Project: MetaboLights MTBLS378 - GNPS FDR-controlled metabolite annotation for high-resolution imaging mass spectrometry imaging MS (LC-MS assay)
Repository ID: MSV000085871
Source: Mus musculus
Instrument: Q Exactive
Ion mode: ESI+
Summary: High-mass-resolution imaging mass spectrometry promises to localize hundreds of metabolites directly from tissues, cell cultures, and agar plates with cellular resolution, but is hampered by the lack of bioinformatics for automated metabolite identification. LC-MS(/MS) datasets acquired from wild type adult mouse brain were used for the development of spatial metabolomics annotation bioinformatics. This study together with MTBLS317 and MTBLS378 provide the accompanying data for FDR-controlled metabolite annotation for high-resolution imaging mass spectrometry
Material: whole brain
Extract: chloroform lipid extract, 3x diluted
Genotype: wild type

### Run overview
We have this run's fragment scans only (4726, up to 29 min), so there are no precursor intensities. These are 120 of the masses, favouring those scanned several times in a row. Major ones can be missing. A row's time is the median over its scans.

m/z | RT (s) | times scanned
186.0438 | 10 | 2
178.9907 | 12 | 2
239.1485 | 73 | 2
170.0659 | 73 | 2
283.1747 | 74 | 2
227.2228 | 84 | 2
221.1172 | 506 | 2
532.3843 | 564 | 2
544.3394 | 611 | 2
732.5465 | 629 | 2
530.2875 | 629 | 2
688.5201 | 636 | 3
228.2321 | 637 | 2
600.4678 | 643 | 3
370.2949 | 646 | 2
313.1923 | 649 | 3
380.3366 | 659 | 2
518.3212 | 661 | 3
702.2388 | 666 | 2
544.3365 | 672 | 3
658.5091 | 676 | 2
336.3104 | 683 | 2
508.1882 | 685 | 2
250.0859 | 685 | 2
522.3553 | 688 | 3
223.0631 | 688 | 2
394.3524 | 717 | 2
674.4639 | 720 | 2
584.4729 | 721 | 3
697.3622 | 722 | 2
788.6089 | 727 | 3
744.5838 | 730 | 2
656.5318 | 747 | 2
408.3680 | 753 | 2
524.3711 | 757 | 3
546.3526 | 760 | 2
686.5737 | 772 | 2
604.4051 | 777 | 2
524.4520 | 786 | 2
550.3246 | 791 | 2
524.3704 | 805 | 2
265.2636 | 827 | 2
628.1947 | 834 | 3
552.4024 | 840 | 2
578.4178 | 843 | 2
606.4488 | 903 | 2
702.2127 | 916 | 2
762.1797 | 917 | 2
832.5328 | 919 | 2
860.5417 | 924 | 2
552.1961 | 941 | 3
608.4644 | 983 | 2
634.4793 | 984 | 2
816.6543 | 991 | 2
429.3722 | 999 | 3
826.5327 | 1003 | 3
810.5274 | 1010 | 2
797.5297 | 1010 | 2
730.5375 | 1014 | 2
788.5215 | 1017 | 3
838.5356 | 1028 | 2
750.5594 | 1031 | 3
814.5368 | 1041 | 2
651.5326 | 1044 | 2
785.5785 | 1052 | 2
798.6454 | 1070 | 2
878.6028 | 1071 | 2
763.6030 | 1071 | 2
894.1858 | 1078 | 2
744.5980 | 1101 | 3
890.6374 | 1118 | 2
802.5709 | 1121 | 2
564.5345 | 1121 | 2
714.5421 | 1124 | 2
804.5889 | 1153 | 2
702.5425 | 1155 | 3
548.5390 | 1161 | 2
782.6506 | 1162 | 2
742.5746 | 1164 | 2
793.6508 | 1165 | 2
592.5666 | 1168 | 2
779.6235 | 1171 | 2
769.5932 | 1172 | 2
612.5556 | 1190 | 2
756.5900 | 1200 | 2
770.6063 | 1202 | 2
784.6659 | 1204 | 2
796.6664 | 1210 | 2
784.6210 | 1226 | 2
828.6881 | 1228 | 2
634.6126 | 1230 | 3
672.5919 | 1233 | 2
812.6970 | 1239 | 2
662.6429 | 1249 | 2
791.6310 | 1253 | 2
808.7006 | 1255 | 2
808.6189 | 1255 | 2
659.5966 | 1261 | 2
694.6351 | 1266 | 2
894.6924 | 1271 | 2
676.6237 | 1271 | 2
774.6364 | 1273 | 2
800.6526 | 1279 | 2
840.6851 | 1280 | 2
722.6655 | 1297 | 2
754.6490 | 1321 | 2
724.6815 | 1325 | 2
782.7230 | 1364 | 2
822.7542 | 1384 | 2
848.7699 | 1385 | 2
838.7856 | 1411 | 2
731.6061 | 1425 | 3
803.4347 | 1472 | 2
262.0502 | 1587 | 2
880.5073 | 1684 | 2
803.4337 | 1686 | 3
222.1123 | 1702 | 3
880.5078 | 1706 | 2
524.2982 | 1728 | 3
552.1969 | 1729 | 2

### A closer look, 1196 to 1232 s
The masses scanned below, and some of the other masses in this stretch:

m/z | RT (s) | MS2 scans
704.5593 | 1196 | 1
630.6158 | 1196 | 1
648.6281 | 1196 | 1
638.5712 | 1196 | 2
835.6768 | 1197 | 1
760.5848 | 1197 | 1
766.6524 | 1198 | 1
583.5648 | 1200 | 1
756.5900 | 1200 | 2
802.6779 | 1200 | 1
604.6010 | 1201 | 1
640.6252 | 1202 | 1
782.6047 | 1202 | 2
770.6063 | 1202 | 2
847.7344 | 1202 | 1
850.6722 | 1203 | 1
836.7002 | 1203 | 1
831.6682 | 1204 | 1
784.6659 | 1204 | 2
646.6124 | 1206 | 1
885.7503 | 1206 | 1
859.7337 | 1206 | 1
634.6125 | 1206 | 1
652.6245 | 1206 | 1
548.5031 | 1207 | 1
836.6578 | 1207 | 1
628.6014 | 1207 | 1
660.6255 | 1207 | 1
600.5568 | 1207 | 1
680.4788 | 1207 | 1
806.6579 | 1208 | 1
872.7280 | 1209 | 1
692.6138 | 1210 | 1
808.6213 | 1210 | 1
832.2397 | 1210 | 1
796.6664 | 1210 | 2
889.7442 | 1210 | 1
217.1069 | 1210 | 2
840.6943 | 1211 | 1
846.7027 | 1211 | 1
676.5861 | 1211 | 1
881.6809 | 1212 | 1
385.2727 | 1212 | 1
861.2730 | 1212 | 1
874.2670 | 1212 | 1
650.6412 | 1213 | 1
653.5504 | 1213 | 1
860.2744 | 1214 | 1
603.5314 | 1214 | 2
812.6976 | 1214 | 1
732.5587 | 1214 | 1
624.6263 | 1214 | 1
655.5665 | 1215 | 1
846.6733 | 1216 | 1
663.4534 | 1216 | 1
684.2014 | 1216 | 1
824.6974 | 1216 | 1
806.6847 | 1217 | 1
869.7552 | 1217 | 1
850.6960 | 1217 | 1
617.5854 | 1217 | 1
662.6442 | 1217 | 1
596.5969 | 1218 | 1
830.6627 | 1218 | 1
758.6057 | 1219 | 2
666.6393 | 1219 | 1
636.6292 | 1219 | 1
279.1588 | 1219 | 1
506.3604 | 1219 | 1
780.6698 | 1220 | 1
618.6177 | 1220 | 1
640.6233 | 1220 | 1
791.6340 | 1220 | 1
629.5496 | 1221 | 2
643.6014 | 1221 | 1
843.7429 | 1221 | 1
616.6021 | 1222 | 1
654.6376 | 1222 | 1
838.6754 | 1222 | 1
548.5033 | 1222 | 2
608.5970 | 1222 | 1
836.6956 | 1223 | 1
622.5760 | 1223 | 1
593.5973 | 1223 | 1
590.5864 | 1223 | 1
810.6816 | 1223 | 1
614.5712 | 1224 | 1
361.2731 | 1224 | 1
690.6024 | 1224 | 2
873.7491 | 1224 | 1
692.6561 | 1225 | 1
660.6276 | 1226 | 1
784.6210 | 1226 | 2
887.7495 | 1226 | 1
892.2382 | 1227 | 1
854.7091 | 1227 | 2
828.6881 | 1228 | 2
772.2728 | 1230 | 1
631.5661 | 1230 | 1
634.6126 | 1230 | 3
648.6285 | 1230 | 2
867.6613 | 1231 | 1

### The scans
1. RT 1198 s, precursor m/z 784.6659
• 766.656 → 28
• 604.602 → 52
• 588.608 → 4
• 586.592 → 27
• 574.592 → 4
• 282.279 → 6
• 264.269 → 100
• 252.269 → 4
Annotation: [M+H]+ of HexCer 18:1;O2/22:0, C46H89NO8 (rule-based lipid annotation).
Assigned peaks:
- 766.656 = C46H88NO7+ loss of H2O
- 604.602 = C40H78NO2+
- 586.592 = C40H76NO+
- 574.592 = C39H76NO+
- 282.279 = C18H36NO+
- 264.269 = C18H34N+

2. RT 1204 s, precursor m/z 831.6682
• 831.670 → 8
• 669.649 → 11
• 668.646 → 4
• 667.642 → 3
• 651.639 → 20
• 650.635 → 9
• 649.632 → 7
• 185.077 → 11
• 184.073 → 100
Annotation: Tentatively the lipid PC 39:1 (C47H92NO8P, [M+H]+). The selected precursor is its M+1 isotope peak.

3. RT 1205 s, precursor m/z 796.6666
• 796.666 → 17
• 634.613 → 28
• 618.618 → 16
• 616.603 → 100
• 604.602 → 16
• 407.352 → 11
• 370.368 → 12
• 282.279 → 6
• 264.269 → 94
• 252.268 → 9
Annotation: hexosylceramide; HexCer 18:1;O2/23:1; C47H89NO8; [M+H]+. Double-bond positions are not determined.
Assigned peaks:
- 796.666 = C47H90NO8+ (precursor)
- 634.613 = C41H80NO3+
- 618.618 = C41H80NO2+
- 616.603 = C41H78NO2+
- 604.602 = C40H78NO2+
- 407.352 = C26H47O3+
- 370.368 = C23H48NO2+
- 282.279 = C18H36NO+
- 264.269 = C18H34N+
- 252.268 = C17H34N+

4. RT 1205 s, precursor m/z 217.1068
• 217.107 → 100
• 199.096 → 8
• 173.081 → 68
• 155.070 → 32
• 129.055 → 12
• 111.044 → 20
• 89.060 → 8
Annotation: [M+H]+ of C10H16O5; best candidate, uncertain: Lactone G (AA-DEG), O=C1CCCCC(=O)OCCOCCO1. This scan alone may not settle the call.
Candidates for C10H16O5 [M+H]+, with the chance of each:
- Lactone G (AA-DEG), O=C1CCCCC(=O)OCCOCCO1 0.58
- none of these 0.42
Assigned peaks:
- 217.107 = C10H17O5+ (precursor)
- 199.096 = C10H15O4+ loss of H2O
- 173.081 = C8H13O4+ loss of C2H4O
- 155.070 = C8H11O3+ loss of C2H6O2
- 129.055 = C6H9O3+ loss of C4H8O2
- 111.044 = C6H7O2+
- 89.060 = C4H9O2+

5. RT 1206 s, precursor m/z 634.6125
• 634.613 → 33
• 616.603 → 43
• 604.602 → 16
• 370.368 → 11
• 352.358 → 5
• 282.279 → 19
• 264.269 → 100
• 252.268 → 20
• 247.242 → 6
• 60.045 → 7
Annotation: The fragments point to ceramide: Cer 18:1;O2/23:1, C41H79NO3, [M+H]+.
Assigned peaks:
- 634.613 = C41H80NO3+ (precursor)
- 616.603 = C41H78NO2+ loss of H2O
- 604.602 = C40H78NO2+ loss of CH2O
- 370.368 = C23H48NO2+
- 352.358 = C23H46NO+
- 282.279 = C18H36NO+
- 264.269 = C18H34N+
- 252.268 = C17H34N+
- 247.242 = C18H31+
- 60.045 = C2H6NO+

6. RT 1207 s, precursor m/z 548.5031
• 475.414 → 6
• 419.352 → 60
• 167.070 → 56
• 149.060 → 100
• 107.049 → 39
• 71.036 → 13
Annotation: Likely Irganox 1076, CCCCCCCCCCCCCCCCCCOC(=O)CCc1cc(C(C)(C)C)c(O)c(C(C)(C)C)c1 or a close isomer (C35H62O3, [M+NH4]+). Class: Fatty Acyls.
Candidates for C35H62O3 [M+NH4]+, with the chance of each:
- Irganox 1076, CCCCCCCCCCCCCCCCCCOC(=O)CCc1cc(C(C)(C)C)c(O)c(C(C)(C)C)c1 0.39
- none of these 0.61
Assigned peaks:
- 475.414 = C31H55O3+ loss of C4H11N
- 419.352 = C27H47O3+
- 167.070 = C9H11O3+
- 149.060 = C9H9O2+
- 107.049 = C7H7O+

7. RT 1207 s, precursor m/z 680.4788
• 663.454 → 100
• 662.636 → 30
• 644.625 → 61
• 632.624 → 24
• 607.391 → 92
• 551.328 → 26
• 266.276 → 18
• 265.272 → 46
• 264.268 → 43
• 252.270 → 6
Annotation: Tentative composition C42H67NO4P+.
Assigned peaks:
- 663.454 = C42H64O4P+ loss of NH3
- 607.391 = C38H56O4P+ loss of C4H11N
- 551.328 = C34H48O4P+
- 264.268 = C18H34N+
- 252.270 = C17H34N+

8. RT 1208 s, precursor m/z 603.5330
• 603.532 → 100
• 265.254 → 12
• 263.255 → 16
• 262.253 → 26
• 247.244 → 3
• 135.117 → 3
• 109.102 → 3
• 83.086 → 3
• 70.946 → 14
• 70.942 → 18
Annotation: Tentative composition C39H71O4+. This scan alone may not settle the call.

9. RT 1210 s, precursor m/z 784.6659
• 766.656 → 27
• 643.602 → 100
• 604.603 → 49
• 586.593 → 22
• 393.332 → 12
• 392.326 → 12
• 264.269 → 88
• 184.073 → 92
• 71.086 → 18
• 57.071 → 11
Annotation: Level 3: HexCer 18:1;O2/22:0 | C46H89NO8 | [M+H]+.
Assigned peaks:
- 766.656 = C46H88NO7+ loss of H2O
- 643.602 = C43H79O3+
- 604.603 = C40H78NO2+
- 586.593 = C40H76NO+
- 264.269 = C18H34N+
- 71.086 = C5H11+
- 57.071 = C4H9+

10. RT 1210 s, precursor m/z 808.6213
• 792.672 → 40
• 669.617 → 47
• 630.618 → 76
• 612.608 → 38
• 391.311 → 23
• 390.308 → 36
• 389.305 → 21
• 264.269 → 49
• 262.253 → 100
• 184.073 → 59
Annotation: Tentative composition C47H87NO7P+. Class: Glycerophospholipids. This scan alone may not settle the call.
Assigned peaks:
- 669.617 = C45H81O3+
- 630.618 = C42H80NO2+
- 612.608 = C42H78NO+
- 389.305 = C25H41O3+
- 264.269 = C18H34N+
- 262.253 = C18H32N+

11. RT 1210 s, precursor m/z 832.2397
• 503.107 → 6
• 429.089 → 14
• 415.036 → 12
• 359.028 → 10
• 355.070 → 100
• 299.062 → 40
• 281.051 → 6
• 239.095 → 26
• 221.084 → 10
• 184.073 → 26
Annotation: Likely siloxane background ion.

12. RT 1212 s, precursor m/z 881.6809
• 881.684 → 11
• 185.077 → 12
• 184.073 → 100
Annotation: Tentative composition C51H95NO8P+.

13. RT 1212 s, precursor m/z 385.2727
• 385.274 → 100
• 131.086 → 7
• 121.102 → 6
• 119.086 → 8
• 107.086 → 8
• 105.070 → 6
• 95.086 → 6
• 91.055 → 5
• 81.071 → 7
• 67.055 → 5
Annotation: Tentative composition C25H37O3+.
Assigned peaks:
- 385.274 = C25H37O3+ (precursor)
- 131.086 = C10H11+
- 119.086 = C9H11+
- 107.086 = C8H11+
- 105.070 = C8H9+
- 95.086 = C7H11+
- 91.055 = C7H7+
- 81.071 = C6H9+
- 67.055 = C5H7+

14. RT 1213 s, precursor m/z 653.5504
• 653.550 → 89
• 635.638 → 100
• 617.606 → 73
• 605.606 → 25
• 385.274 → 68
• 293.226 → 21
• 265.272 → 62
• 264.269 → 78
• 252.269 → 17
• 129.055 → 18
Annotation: Tentative composition C41H74NaO4+. Another ion of the same compound would help confirm this. Some main peaks are unassigned, so the spectrum may be mixed.

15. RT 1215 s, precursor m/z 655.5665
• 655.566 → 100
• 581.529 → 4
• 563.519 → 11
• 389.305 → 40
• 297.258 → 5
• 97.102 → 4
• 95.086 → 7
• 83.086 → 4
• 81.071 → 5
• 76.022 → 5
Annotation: Tentative composition C43H75O4+.
Assigned peaks:
- 655.566 = C43H75O4+ (precursor)
- 581.529 = C40H69O2+ loss of C3H6O2
- 563.519 = C40H67O+ loss of C3H8O3
- 389.305 = C25H41O3+
- 297.258 = C22H33+
- 97.102 = C7H13+
- 95.086 = C7H11+
- 83.086 = C6H11+
- 81.071 = C6H9+

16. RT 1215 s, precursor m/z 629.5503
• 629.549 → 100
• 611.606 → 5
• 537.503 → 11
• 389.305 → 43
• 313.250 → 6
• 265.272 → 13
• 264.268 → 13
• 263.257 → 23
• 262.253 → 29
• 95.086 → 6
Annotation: Tentative composition C41H73O4+.

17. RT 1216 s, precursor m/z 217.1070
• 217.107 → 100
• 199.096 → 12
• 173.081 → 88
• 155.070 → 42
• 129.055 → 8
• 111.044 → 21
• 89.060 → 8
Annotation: C10H17O5+; most likely C10H16O5 as [M+H]+. No structure assigned. This scan alone may not settle the call.
Candidates, with the chance of each:
- Lactone G (AA-DEG), O=C1CCCCC(=O)OCCOCCO1 as [M+H]+ 0.23
- bis(2-hydroxyethyl) hexanedioate, O=C(CCCCC(=O)OCCO)OCCO as [M+H-H2O]+ 0.04
- none of these 0.73
Assigned peaks:
- 217.107 = C10H17O5+ (precursor)
- 199.096 = C10H15O4+ loss of H2O
- 173.081 = C8H13O4+ loss of C2H4O
- 155.070 = C8H11O3+ loss of C2H6O2
- 129.055 = C6H9O3+ loss of C4H8O2
- 111.044 = C6H7O2+
- 89.060 = C4H9O2+

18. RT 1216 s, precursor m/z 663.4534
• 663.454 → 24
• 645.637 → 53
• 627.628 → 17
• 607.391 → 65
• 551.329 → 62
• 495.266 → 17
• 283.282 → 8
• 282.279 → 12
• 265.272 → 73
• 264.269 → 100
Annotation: Tentative composition C42H64O4P+. Some main peaks are unassigned, so the spectrum may be mixed.

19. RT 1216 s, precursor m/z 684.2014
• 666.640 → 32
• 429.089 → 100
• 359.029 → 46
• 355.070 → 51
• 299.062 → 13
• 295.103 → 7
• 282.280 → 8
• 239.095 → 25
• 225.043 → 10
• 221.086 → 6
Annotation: Likely siloxane background ion.

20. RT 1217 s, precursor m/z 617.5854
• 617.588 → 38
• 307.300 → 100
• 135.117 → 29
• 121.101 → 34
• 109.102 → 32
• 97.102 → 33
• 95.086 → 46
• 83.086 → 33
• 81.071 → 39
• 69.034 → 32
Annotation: Formula only (level 4): C41H76O3, [M+H]+.
Assigned peaks:
- 617.588 = C41H77O3+ (precursor)
- 307.300 = C21H39O+
- 135.117 = C10H15+
- 121.101 = C9H13+
- 109.102 = C8H13+
- 97.102 = C7H13+
- 95.086 = C7H11+
- 83.086 = C6H11+
- 81.071 = C6H9+
- 69.034 = C4H5O+

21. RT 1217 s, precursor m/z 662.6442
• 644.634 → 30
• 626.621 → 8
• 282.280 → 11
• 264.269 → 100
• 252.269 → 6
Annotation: Lipid: Cer 18:1;O2/25:1 (C43H83NO3, [M+H]+).
Assigned peaks:
- 644.634 = C43H82NO2+ loss of H2O
- 282.280 = C18H36NO+
- 264.269 = C18H34N+
- 252.269 = C17H34N+

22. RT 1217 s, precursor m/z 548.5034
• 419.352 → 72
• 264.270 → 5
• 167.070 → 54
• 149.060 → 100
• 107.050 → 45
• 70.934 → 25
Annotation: Likely Irganox 1076, CCCCCCCCCCCCCCCCCCOC(=O)CCc1cc(C(C)(C)C)c(O)c(C(C)(C)C)c1 or a close isomer (C35H62O3, [M+NH4]+). Class: Fatty Acyls.
Assigned peaks:
- 419.352 = C27H47O3+
- 167.070 = C9H11O3+
- 149.060 = C9H9O2+
- 107.050 = C7H7O+

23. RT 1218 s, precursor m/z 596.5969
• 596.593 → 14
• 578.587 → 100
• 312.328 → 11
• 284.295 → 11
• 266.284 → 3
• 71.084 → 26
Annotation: C38H78NO3+; most likely C38H77NO3 as [M+H]+. No structure assigned. This scan alone may not settle the call.
Assigned peaks:
- 596.593 = C38H78NO3+ (precursor)
- 578.587 = C38H76NO2+ loss of H2O
- 284.295 = C18H38NO+

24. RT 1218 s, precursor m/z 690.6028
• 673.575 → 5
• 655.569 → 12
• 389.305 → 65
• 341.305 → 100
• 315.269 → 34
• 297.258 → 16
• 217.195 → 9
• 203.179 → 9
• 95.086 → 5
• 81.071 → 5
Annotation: The fragments point to diacylglycerol: DG 18:0_22:4, C43H76O5, [M+NH4]+.
Assigned peaks:
- 673.575 = C43H77O5+ loss of NH3
- 655.569 = C43H75O4+ loss of H2O + NH3
- 389.305 = C25H41O3+
- 341.305 = C21H41O3+
- 315.269 = C22H35O+
- 297.258 = C22H33+
- 217.195 = C16H25+
- 203.179 = C15H23+
- 95.086 = C7H11+
- 81.071 = C6H9+

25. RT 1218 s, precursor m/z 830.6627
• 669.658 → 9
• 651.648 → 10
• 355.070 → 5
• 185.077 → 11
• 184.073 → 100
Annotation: PC 39:1, C47H92NO8P, [M+H]+; phosphatidylcholine by its class-specific fragments.

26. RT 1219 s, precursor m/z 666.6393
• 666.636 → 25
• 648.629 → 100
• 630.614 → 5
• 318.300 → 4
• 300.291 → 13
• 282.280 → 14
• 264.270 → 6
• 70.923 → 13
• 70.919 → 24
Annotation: The ion is C42H84NO4+.
Assigned peaks:
- 666.636 = C42H84NO4+ (precursor)
- 648.629 = C42H82NO3+ loss of H2O
- 318.300 = C18H40NO3+
- 300.291 = C18H38NO2+
- 282.280 = C18H36NO+
- 264.270 = C18H34N+

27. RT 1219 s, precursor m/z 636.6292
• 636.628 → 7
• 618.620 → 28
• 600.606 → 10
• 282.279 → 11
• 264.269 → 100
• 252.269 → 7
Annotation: [M+H]+ of Cer 18:1;O2/23:0, C41H81NO3 (rule-based lipid annotation).
Assigned peaks:
- 636.628 = C41H82NO3+ (precursor)
- 618.620 = C41H80NO2+ loss of H2O
- 600.606 = C41H78NO+ loss of 2 H2O
- 282.279 = C18H36NO+
- 264.269 = C18H34N+
- 252.269 = C17H34N+

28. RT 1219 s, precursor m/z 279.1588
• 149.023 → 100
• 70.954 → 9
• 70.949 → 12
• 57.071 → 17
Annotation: C16H23O4+; most likely C16H22O4 as [M+H]+. No structure assigned. This scan alone may not settle the call.
Assigned peaks:
- 149.023 = C8H5O3+
- 57.071 = C4H9+

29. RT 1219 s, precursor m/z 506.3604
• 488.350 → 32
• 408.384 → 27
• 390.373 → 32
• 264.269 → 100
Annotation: Probably CerP 26:1;O2, C26H52NO6P, as [M+H]+.
Assigned peaks:
- 488.350 = C26H51NO5P+ loss of H2O
- 408.384 = C26H50NO2+ loss of H3PO4
- 264.269 = C18H34N+

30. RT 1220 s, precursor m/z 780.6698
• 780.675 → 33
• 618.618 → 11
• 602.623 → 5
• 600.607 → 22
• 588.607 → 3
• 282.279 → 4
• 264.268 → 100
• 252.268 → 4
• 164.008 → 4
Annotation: The ion is C47H90NO7+.
Assigned peaks:
- 780.675 = C47H90NO7+ (precursor)
- 618.618 = C41H80NO2+
- 602.623 = C41H80NO+
- 600.607 = C41H78NO+
- 282.279 = C18H36NO+
- 264.268 = C18H34N+

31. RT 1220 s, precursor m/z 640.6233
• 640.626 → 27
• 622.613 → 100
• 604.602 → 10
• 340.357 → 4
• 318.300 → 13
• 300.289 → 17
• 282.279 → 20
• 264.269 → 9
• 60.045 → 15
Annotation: Probably Cer 40:0;O3, C40H81NO4, as [M+H]+.
Assigned peaks:
- 640.626 = C40H82NO4+ (precursor)
- 622.613 = C40H80NO3+ loss of H2O
- 604.602 = C40H78NO2+ loss of 2 H2O
- 340.357 = C22H46NO+
- 318.300 = C18H40NO3+
- 300.289 = C18H38NO2+
- 282.279 = C18H36NO+
- 264.269 = C18H34N+
- 60.045 = C2H6NO+

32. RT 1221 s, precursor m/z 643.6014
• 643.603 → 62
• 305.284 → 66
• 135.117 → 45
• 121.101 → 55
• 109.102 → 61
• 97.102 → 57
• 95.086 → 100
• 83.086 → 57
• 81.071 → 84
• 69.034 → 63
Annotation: Ranked ion formulas (unconfirmed): C43H79O3+ 0.70. If right, neutral C43H78O3, [M+H]+. Under C43H79O3+: fragment formulas: 305.284 C21H37O+, 135.117 C10H15+, 121.101 C9H13+, 109.102 C8H13+, 97.102 C7H13+, 95.086 C7H11+, 83.086 C6H11+, 81.071 C6H9+, 69.034 C4H5O+.

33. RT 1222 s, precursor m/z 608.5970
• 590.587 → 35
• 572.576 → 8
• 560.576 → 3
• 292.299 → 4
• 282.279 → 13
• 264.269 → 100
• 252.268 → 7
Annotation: [M+H]+ of Cer 18:1;O2/21:0, C39H77NO3 (rule-based lipid annotation).
Assigned peaks:
- 590.587 = C39H76NO2+ loss of H2O
- 572.576 = C39H74NO+ loss of 2 H2O
- 292.299 = C20H38N+
- 282.279 = C18H36NO+
- 264.269 = C18H34N+
- 252.268 = C17H34N+

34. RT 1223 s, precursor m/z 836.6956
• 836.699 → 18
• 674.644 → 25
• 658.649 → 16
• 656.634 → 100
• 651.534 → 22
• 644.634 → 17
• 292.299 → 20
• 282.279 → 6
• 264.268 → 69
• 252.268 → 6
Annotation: HexCer 18:1;O2/26:2, C50H93NO8, [M+H]+; hexosylceramide by its class-specific fragments. Double-bond positions are not determined.
Assigned peaks:
- 836.699 = C50H94NO8+ (precursor)
- 674.644 = C44H84NO3+
- 658.649 = C44H84NO2+
- 656.634 = C44H82NO2+
- 644.634 = C43H82NO2+
- 292.299 = C20H38N+
- 282.279 = C18H36NO+
- 264.268 = C18H34N+
- 252.268 = C17H34N+

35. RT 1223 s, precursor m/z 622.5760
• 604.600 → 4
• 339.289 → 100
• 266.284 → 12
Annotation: C39H76NO4+; most likely C39H72O4 as [M+NH4]+. No structure assigned.
Assigned peaks:
- 339.289 = C21H39O3+
- 266.284 = C18H36N+

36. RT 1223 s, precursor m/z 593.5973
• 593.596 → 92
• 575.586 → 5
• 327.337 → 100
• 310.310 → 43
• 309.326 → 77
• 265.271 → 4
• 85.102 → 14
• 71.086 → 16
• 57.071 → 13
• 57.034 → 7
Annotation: [M+H]+ of C38H76N2O2; a weak lead is CCCCCCCCCCCCCCCCCC(=O)NCCNC(=O)CCCCCCCCCCCCCCCCC or something close to it.
Assigned peaks:
- 593.596 = C38H77N2O2+ (precursor)
- 575.586 = C38H75N2O+ loss of H2O
- 327.337 = C20H43N2O+
- 310.310 = C20H40NO+
- 309.326 = C20H41N2+
- 85.102 = C6H13+
- 71.086 = C5H11+
- 57.071 = C4H9+
- 57.034 = C3H5O+

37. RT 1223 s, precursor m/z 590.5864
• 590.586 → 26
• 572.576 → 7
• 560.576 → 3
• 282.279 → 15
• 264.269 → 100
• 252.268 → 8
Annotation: Comes out with scan 33, and the two masses fit one molecule, C39H77NO3, as [M+H]+ there and [M+H-H2O]+ here. So this ion is probably C39H76NO2+.
Assigned peaks:
- 590.586 = C39H76NO2+ (precursor)
- 572.576 = C39H74NO+ loss of H2O
- 282.279 = C18H36NO+
- 264.269 = C18H34N+
- 252.268 = C17H34N+

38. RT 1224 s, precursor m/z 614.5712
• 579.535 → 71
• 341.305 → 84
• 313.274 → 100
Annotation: Level 3: DG 16:0_18:0 | C37H72O5 | [M+NH4]+.
Assigned peaks:
- 579.535 = C37H71O4+ loss of H2O + NH3
- 341.305 = C21H41O3+
- 313.274 = C19H37O3+

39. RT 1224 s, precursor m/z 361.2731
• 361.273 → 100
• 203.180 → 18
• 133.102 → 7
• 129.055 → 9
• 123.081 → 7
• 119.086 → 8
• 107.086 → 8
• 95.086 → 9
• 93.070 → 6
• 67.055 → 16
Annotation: The ion is C23H37O3+. May be an in-source fragment.
Assigned peaks:
- 361.273 = C23H37O3+ (precursor)
- 203.180 = C15H23+
- 133.102 = C10H13+
- 129.055 = C6H9O3+
- 123.081 = C8H11O+
- 119.086 = C9H11+
- 107.086 = C8H11+
- 95.086 = C7H11+
- 93.070 = C7H9+
- 67.055 = C5H7+

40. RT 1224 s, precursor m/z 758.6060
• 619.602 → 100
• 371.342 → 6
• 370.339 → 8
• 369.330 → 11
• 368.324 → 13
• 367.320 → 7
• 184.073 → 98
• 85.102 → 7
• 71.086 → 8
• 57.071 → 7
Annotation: Tentative composition C43H85NO7P+.
Assigned peaks:
- 619.602 = C41H79O3+
- 367.320 = C23H43O3+
- 85.102 = C6H13+
- 71.086 = C5H11+
- 57.071 = C4H9+

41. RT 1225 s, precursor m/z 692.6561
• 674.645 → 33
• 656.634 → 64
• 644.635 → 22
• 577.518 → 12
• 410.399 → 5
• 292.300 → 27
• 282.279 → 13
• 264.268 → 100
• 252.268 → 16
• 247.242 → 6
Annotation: C44H86NO4+; most likely C44H85NO4 as [M+H]+. No structure assigned.
Assigned peaks:
- 674.645 = C44H84NO3+ loss of H2O
- 656.634 = C44H82NO2+ loss of 2 H2O
- 644.635 = C43H82NO2+ loss of CH4O2
- 577.518 = C37H69O4+
- 410.399 = C26H52NO2+
- 292.300 = C20H38N+
- 282.279 = C18H36NO+
- 264.268 = C18H34N+
- 252.268 = C17H34N+
- 247.242 = C18H31+

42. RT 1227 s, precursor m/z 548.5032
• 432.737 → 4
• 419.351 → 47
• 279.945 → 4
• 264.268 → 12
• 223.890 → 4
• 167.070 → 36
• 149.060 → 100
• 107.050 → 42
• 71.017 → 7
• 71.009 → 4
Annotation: Likely Irganox 1076, CCCCCCCCCCCCCCCCCCOC(=O)CCc1cc(C(C)(C)C)c(O)c(C(C)(C)C)c1 or a close isomer (C35H62O3, [M+NH4]+).
Candidates for C35H62O3 [M+NH4]+, with the chance of each:
- Irganox 1076, CCCCCCCCCCCCCCCCCCOC(=O)CCc1cc(C(C)(C)C)c(O)c(C(C)(C)C)c1 0.31
- octadecyl 3-(2,3-ditert-butyl-4-hydroxyphenyl)propanoate, CCCCCCCCCCCCCCCCCCOC(=O)CCc1ccc(O)c(C(C)(C)C)c1C(C)(C)C 0.07
- CCCCCCCCCCCCCCC(CCC)OC(=O)CCc1cc(C(C)(C)C)c(O)c(C(C)(C)C)c1 0.04
- octadecyl 3-(2,6-ditert-butyl-4-hydroxyphenyl)propanoate, CCCCCCCCCCCCCCCCCCOC(=O)CCc1c(C(C)(C)C)cc(O)cc1C(C)(C)C 0.03
- CC(C)CCCCCCCCCCCCCCCOC(=O)CCc1cc(C(C)(C)C)c(O)c(C(C)(C)C)c1 0.03
- none of these 0.52
Assigned peaks:
- 419.351 = C27H47O3+
- 264.268 = C18H34N+
- 167.070 = C9H11O3+
- 149.060 = C9H9O2+
- 107.050 = C7H7O+

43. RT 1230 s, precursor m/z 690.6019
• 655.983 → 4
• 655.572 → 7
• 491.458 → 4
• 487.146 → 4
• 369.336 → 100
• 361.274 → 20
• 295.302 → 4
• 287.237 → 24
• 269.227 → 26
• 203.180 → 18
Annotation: C43H80NO5+; most likely C43H76O5 as [M+NH4]+. No structure assigned.
Assigned peaks:
- 369.336 = C23H45O3+
- 361.274 = C23H37O3+
- 287.237 = C20H31O+
- 269.227 = C20H29+
- 203.180 = C15H23+

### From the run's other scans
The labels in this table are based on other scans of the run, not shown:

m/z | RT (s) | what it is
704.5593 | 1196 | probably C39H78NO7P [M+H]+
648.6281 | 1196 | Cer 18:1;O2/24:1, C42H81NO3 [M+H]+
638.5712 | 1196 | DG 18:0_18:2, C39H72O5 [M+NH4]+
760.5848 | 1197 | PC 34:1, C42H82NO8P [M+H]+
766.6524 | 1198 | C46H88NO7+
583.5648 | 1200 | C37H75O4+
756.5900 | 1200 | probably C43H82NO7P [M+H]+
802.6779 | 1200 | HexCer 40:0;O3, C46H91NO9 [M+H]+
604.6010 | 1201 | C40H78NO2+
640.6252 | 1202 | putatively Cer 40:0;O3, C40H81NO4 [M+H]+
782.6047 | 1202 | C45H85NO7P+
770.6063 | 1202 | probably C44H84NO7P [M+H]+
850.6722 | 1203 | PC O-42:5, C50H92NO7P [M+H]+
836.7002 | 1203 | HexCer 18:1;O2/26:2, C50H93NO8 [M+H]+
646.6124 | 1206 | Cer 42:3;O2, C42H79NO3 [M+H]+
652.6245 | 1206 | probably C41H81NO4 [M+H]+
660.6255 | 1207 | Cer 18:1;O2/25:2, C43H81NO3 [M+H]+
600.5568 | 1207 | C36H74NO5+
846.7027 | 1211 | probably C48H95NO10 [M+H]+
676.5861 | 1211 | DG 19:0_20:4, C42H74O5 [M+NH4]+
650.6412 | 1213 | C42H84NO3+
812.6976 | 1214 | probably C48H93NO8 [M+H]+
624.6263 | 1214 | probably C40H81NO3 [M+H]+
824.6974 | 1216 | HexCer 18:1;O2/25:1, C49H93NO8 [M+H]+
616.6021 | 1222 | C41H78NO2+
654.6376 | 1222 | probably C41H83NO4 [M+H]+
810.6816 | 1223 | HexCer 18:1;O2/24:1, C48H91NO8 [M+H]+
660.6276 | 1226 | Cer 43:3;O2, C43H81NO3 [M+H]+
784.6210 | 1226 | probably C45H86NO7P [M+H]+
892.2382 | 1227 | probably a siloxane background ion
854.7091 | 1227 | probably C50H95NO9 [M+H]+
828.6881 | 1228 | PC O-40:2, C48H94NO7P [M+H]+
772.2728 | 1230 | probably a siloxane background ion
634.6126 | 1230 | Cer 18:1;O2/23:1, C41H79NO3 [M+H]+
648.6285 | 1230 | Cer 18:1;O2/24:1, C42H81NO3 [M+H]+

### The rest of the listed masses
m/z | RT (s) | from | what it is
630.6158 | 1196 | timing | probably [M+H-H2O]+ of the molecule that gives 648.6281 (Cer 18:1;O2/24:1)
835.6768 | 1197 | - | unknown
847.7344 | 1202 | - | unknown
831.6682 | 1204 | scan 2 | perhaps an isotope peak of C47H93NO8P+
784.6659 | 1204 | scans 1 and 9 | HexCer 18:1;O2/22:0, C46H89NO8 [M+H]+
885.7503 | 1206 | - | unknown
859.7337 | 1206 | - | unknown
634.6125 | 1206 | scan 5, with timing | Cer 18:1;O2/23:1, C41H79NO3 [M+H]+, though it may just be [M+H-H2O]+ of the molecule that gives 652.6245 (C41H81NO4)
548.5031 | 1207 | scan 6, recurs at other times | likely Irganox 1076 or an isomer, C35H62O3 [M+NH4]+, usually a lab contaminant (perhaps background, or a peak's tail)
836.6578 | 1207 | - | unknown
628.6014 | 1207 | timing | probably [M+H-H2O]+ of the molecule that gives 646.6124 (Cer 42:3;O2)
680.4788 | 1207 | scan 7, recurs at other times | tentatively C42H67NO4P+ (perhaps background, or a peak's tail)
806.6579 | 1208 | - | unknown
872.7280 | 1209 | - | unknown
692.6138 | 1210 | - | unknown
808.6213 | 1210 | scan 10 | tentatively C47H87NO7P+
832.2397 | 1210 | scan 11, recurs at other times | probably a siloxane background ion (perhaps background, or a peak's tail)
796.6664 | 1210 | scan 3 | HexCer 18:1;O2/23:1, C47H89NO8 [M+H]+
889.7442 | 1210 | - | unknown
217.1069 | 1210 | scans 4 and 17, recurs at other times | tentatively Lactone G (AA-DEG), C10H16O5 [M+H]+, usually a lab contaminant (perhaps background, or a peak's tail)
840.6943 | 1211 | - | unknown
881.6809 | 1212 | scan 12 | perhaps an isotope peak of C51H95NO8P+
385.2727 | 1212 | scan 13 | tentatively C25H37O3+
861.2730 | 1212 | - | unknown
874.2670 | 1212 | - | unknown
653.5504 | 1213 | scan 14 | tentatively C41H74NaO4+ (the spectrum may be mixed)
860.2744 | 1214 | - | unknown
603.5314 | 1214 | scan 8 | tentatively C39H71O4+
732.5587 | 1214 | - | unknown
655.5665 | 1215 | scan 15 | tentatively C43H75O4+
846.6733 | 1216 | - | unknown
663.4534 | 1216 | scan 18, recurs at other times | tentatively C42H64O4P+ (the spectrum may be mixed) (perhaps background, or a peak's tail)
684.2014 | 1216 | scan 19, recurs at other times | probably a siloxane background ion (perhaps background, or a peak's tail)
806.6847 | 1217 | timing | probably [M+H-H2O]+ of the molecule that gives 824.6974 (HexCer 18:1;O2/25:1)
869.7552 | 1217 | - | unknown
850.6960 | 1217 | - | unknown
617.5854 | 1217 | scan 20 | probably C41H76O3 [M+H]+
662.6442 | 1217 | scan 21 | Cer 18:1;O2/25:1, C43H83NO3 [M+H]+
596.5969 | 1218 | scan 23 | probably C38H77NO3 [M+H]+
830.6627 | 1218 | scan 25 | PC 39:1, C47H92NO8P [M+H]+
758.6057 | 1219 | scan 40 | tentatively C43H85NO7P+
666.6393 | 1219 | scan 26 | C42H84NO4+
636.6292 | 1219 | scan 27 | Cer 18:1;O2/23:0, C41H81NO3 [M+H]+
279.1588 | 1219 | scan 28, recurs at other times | probably C16H22O4 [M+H]+ (perhaps background, or a peak's tail)
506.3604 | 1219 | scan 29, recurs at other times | likely CerP 26:1;O2, C26H52NO6P [M+H]+, often an added standard (perhaps background, or a peak's tail)
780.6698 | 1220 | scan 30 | C47H90NO7+
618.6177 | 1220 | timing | probably [M+H-H2O]+ of the molecule that gives 636.6292 (Cer 18:1;O2/23:0)
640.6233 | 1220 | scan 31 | likely Cer 40:0;O3, C40H81NO4 [M+H]+
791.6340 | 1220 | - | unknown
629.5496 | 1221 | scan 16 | tentatively C41H73O4+
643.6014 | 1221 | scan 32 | unknown
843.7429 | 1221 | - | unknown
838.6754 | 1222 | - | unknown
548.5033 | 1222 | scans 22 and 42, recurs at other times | likely Irganox 1076 or an isomer, C35H62O3 [M+NH4]+, usually a lab contaminant (perhaps background, or a peak's tail)
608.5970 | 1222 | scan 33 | Cer 18:1;O2/21:0, C39H77NO3 [M+H]+
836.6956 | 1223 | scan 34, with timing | HexCer 18:1;O2/26:2, C50H93NO8 [M+H]+, though it may just be [M+H-H2O]+ of the molecule that gives 854.7091 (C50H95NO9)
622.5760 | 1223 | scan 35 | probably C39H72O4 [M+NH4]+
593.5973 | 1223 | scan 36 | tentatively CCCCCCCCCCCCCCCCCC(=O)NCCNC(=O)CCCCCCCCCCCCCCCCC or an isomer, C38H76N2O2 [M+H]+, usually a lab contaminant
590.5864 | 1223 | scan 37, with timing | probably [M+H-H2O]+ of the molecule that gives 608.5970 (Cer 18:1;O2/21:0)
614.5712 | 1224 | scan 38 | DG 16:0_18:0, C37H72O5 [M+NH4]+
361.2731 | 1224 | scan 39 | C23H37O3+
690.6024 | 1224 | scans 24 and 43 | DG 18:0_22:4, C43H76O5 [M+NH4]+
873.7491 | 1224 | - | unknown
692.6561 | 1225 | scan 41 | probably C44H85NO4 [M+H]+
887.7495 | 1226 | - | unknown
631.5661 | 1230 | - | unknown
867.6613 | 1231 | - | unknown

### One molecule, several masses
- At 1196 s, 2 masses probably come from one molecule, Cer 18:1;O2/24:1 (C42H81NO3): 648.6281 [M+H]+ and 630.6158 [M+H-H2O]+.
- At 1206 s, 2 masses probably come from one molecule, Cer 42:3;O2 (C42H79NO3): 646.6124 [M+H]+ and 628.6014 [M+H-H2O]+.
- At 1216 s, 2 masses probably come from one molecule, HexCer 18:1;O2/25:1 (C49H93NO8): 824.6974 [M+H]+ and 806.6847 [M+H-H2O]+.
- At 1219 s, 2 masses probably come from one molecule, Cer 18:1;O2/23:0 (C41H81NO3): 636.6292 [M+H]+ and 618.6177 [M+H-H2O]+.
- At 1222 s, 2 masses probably come from one molecule, Cer 18:1;O2/21:0 (C39H77NO3): 608.5970 [M+H]+ and 590.5864 [M+H-H2O]+.